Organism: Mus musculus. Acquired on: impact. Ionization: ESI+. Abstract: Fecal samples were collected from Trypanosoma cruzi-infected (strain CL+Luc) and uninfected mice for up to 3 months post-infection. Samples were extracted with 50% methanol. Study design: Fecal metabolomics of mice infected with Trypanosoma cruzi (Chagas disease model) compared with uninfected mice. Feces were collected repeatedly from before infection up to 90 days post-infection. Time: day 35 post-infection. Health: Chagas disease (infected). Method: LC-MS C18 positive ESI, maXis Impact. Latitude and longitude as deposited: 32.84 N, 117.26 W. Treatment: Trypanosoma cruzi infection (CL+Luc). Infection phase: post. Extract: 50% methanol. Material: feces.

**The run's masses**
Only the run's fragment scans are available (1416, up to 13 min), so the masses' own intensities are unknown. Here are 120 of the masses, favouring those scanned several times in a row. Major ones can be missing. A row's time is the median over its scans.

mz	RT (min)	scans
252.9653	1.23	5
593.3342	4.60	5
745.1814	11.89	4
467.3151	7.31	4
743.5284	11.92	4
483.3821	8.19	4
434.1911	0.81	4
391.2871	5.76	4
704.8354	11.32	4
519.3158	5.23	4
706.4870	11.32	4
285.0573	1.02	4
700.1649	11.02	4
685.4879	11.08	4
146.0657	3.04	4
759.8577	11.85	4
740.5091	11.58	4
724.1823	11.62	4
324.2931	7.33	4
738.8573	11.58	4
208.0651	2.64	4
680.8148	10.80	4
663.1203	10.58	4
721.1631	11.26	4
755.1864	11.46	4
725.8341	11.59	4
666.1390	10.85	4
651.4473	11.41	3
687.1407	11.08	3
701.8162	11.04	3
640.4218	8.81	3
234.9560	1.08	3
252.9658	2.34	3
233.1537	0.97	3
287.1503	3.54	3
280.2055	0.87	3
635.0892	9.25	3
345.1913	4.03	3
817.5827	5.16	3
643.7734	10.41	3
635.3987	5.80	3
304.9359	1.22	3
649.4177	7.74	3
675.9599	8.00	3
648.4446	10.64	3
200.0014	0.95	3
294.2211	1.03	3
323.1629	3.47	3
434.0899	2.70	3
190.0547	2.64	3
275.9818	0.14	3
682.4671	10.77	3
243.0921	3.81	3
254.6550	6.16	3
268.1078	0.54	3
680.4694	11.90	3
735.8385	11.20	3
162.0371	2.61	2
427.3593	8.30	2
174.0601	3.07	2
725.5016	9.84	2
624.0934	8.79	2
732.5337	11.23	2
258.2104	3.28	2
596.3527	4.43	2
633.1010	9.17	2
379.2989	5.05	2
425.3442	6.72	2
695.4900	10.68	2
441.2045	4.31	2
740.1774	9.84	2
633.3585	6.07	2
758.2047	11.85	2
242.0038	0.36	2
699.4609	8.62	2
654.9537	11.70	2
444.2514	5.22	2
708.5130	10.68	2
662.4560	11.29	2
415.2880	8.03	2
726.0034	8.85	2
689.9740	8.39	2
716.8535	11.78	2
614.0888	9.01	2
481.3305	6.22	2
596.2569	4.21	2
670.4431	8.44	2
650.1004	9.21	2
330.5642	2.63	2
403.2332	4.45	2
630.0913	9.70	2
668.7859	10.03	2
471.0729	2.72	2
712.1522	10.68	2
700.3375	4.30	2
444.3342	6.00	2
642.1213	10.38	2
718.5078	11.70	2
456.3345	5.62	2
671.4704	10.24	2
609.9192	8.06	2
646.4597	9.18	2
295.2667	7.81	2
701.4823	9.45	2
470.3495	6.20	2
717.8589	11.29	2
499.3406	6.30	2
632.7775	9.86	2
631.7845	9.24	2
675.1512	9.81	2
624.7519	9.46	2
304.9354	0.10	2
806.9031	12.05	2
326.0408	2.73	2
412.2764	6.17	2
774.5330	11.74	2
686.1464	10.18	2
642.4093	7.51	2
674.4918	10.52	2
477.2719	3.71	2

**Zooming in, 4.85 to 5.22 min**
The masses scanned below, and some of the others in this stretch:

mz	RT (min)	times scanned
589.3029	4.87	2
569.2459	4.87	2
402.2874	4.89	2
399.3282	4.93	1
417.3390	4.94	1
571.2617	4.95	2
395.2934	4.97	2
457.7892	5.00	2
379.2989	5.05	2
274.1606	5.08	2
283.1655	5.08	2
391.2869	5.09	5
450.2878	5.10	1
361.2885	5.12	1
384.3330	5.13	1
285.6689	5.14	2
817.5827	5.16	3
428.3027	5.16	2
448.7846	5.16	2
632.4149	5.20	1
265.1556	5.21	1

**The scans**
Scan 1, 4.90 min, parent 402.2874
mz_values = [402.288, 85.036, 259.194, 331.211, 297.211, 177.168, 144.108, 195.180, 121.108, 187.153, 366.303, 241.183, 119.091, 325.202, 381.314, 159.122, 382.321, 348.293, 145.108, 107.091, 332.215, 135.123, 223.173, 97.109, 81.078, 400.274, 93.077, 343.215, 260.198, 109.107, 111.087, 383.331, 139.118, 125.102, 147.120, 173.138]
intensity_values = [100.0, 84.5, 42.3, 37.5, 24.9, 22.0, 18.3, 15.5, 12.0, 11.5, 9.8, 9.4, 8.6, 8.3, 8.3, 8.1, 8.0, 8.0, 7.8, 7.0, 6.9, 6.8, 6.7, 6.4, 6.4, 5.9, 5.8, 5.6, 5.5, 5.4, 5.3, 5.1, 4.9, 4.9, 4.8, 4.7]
Ion formula C21H40NO6+; adduct and structure open.

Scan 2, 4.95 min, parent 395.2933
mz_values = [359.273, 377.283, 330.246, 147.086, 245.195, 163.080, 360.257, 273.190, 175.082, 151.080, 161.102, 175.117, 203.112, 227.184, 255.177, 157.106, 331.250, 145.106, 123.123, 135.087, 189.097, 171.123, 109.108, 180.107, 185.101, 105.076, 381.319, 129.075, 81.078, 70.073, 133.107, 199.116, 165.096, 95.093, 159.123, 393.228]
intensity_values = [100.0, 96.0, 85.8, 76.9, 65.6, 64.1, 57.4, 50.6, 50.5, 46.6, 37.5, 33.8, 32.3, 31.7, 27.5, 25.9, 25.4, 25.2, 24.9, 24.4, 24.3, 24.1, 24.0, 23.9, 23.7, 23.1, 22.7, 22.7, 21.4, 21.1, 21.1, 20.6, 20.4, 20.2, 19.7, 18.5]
Ion formula C22H39N2O4+; adduct and structure open. This scan alone may not settle the call. Some main peaks are unassigned, so the spectrum may be mixed.

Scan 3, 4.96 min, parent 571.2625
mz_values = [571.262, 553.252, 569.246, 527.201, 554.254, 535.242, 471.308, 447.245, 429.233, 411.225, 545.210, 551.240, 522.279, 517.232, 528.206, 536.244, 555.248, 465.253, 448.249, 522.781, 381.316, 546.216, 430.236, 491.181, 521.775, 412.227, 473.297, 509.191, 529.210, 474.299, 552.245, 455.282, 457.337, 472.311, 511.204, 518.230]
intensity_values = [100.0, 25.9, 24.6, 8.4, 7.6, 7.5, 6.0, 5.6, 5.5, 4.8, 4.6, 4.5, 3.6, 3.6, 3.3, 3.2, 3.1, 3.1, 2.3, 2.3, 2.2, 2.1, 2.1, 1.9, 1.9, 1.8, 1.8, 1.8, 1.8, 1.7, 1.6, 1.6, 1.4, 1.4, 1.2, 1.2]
Candidate ion formulas, none certain: C28H45O8P2+, score 0.76. If right, neutral C28H44O8P2, [M+H]+. Precursor loses H2O to 553.252, 2 H2O to 535.242, 3 H2O to 517.232.

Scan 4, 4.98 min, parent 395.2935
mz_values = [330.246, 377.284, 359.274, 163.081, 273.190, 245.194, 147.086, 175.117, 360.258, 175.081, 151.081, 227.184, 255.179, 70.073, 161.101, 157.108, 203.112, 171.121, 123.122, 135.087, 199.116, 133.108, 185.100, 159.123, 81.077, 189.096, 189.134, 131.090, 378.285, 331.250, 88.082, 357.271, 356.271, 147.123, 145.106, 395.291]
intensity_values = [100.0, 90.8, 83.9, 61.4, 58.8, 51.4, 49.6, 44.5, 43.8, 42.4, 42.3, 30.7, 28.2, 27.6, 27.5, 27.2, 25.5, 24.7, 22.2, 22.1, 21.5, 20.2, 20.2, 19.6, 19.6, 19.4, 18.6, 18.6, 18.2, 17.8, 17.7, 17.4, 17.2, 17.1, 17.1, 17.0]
Ion formula C22H39N2O4+; adduct and structure open. This scan alone may not settle the call. Some main peaks are unassigned, so the spectrum may be mixed.

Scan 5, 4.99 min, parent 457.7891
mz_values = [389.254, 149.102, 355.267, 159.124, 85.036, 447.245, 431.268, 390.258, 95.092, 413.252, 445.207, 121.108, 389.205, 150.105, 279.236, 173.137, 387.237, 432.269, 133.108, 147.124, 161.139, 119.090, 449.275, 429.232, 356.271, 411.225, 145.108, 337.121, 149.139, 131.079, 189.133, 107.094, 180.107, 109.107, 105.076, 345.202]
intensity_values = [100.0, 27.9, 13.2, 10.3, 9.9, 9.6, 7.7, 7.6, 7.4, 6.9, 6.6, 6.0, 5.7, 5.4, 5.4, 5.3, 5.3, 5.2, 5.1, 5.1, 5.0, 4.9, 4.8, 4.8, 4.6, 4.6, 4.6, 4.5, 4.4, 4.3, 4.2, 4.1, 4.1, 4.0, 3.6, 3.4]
Low-mass fragments fit 159.124 C6H15N4O+, 147.124 C5H15N4O+.

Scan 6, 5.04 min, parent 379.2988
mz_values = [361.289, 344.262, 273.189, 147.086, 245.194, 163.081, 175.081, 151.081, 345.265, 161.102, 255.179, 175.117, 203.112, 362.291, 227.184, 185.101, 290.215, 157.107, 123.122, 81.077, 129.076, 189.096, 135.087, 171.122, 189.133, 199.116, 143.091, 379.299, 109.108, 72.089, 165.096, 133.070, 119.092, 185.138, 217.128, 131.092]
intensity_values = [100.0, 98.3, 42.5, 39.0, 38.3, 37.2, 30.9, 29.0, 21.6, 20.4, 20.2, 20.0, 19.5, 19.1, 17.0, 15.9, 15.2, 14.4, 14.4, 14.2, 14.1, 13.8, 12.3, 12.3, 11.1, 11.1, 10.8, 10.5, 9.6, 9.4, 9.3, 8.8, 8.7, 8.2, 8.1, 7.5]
Tentative composition C22H39N2O3+. This scan alone may not settle the call. Some main peaks are unassigned, so the spectrum may be mixed.

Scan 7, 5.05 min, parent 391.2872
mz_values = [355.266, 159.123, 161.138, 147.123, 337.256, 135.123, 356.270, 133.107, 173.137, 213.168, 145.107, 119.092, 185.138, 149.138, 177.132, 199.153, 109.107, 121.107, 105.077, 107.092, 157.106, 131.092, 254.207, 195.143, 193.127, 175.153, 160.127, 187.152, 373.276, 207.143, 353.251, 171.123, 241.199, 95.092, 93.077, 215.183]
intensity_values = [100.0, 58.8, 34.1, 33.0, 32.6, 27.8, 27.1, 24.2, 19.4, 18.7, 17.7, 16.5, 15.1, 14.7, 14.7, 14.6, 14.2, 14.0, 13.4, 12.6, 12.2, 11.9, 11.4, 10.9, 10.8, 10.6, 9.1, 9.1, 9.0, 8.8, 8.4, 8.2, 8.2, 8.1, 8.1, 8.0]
Ion formula C24H39O4+; adduct and structure open. This scan alone may not settle the call. Some main peaks are unassigned, so the spectrum may be mixed.

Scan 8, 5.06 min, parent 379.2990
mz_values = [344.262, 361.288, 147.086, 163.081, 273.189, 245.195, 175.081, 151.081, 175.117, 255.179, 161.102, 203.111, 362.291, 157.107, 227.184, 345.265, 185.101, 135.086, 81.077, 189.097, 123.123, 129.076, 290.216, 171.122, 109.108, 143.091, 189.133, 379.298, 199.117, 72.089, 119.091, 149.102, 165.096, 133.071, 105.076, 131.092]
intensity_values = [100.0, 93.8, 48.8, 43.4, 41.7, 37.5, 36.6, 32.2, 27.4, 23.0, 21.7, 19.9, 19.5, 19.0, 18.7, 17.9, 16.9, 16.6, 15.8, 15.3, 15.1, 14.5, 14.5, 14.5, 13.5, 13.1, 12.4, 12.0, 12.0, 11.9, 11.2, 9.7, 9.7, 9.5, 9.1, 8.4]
Tentative composition C22H39N2O3+. Some main peaks are unassigned, so the spectrum may be mixed.

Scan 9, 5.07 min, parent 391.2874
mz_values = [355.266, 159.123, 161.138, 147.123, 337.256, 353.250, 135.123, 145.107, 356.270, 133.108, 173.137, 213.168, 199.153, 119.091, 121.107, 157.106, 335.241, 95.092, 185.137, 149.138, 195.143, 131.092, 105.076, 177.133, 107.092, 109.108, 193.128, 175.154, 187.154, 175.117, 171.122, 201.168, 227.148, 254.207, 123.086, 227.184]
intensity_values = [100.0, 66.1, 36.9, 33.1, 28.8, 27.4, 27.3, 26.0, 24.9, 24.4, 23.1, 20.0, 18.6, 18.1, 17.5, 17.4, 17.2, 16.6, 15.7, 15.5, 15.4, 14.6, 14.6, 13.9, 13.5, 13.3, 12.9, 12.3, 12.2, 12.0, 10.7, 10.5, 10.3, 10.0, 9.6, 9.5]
Ion C24H39O4+, likely [M+H]+ of C24H38O4; structure open. Some main peaks are unassigned, so the spectrum may be mixed.

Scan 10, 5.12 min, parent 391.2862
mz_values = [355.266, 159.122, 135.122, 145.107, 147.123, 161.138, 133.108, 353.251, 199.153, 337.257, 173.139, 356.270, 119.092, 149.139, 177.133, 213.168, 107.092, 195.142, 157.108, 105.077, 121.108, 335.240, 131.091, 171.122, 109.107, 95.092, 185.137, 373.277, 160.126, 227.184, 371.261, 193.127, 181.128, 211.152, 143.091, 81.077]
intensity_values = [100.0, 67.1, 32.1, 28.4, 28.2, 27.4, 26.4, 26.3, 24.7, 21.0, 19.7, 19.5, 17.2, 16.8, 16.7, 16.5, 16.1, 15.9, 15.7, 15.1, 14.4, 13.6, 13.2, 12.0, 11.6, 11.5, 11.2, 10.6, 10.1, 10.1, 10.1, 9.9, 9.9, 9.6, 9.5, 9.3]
Ion formula C24H39O4+; adduct and structure open. Some main peaks are unassigned, so the spectrum may be mixed.

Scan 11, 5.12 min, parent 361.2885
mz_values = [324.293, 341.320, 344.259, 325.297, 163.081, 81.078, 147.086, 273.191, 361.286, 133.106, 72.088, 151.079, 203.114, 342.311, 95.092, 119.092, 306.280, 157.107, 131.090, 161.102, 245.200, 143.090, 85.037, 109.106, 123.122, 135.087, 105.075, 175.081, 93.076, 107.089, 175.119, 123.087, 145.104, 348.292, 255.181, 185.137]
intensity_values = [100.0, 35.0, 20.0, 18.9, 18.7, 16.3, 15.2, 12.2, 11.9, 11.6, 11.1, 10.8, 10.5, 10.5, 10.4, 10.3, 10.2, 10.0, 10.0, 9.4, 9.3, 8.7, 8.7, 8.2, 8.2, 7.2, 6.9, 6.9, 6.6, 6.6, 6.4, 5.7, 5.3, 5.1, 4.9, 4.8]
Tentative composition C22H37N2O2+. This scan alone may not settle the call. Some main peaks are unassigned, so the spectrum may be mixed.

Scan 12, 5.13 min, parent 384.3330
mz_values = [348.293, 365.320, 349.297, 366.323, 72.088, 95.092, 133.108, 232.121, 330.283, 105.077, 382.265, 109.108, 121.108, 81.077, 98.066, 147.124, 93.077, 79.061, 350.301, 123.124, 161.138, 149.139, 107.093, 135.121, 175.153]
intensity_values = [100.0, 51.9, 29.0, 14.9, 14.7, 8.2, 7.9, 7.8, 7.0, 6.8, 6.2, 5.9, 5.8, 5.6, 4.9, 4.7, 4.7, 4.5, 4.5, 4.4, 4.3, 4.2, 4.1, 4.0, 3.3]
Not annotated.

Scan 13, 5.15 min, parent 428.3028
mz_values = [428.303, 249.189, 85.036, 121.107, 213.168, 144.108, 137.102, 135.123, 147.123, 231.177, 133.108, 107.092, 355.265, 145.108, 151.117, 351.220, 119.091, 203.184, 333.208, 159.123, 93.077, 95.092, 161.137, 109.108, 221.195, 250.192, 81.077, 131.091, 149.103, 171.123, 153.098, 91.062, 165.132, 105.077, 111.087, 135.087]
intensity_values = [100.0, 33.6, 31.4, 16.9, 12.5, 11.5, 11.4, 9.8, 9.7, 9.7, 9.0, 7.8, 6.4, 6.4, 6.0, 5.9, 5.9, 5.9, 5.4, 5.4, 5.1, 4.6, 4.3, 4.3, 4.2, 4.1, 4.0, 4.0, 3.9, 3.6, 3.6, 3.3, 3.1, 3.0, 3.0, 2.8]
Tentative composition C23H42NO6+. This scan alone may not settle the call.

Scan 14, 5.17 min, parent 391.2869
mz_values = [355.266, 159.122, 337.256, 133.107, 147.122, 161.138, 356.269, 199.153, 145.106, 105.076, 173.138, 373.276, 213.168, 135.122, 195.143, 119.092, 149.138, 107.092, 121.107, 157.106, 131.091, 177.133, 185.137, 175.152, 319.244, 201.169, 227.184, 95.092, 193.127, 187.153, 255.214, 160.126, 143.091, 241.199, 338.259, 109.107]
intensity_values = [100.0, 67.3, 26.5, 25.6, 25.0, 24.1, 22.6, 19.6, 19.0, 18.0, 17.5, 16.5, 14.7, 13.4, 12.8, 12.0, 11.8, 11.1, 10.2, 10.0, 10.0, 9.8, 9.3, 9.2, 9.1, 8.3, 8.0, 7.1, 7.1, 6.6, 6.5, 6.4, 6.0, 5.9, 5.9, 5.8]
Ion formula C24H39O4+; adduct and structure open. Some main peaks are unassigned, so the spectrum may be mixed.

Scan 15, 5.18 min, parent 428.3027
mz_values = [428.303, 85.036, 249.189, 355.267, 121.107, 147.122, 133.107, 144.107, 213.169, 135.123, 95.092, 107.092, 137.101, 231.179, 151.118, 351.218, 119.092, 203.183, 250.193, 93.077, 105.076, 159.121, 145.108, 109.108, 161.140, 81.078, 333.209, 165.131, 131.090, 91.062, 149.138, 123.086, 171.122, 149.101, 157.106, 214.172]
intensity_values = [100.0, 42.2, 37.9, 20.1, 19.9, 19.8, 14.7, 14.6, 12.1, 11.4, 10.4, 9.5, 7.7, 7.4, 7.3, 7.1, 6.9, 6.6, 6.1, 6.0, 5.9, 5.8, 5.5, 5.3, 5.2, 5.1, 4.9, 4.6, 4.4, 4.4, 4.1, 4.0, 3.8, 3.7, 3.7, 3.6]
Tentative composition C23H42NO6+. This scan alone may not settle the call.

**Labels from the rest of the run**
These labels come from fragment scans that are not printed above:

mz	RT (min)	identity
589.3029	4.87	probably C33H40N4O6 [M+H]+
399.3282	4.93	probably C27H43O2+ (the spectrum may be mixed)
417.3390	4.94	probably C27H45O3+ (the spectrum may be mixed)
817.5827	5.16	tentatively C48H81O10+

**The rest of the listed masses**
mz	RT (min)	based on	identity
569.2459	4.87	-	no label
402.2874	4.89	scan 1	probably C21H40NO6+
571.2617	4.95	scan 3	no label
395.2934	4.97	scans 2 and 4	probably C22H39N2O4+ (the spectrum may be mixed)
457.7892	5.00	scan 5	no label
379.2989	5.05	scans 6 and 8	tentatively C22H39N2O3+ (the spectrum may be mixed)
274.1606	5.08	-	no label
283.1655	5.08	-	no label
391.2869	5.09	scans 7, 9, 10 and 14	probably C24H38O4 [M+H]+ (the spectrum may be mixed)
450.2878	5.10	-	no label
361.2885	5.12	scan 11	tentatively C22H37N2O2+ (the spectrum may be mixed)
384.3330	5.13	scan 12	no label
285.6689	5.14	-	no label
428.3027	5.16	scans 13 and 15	tentatively C23H42NO6+
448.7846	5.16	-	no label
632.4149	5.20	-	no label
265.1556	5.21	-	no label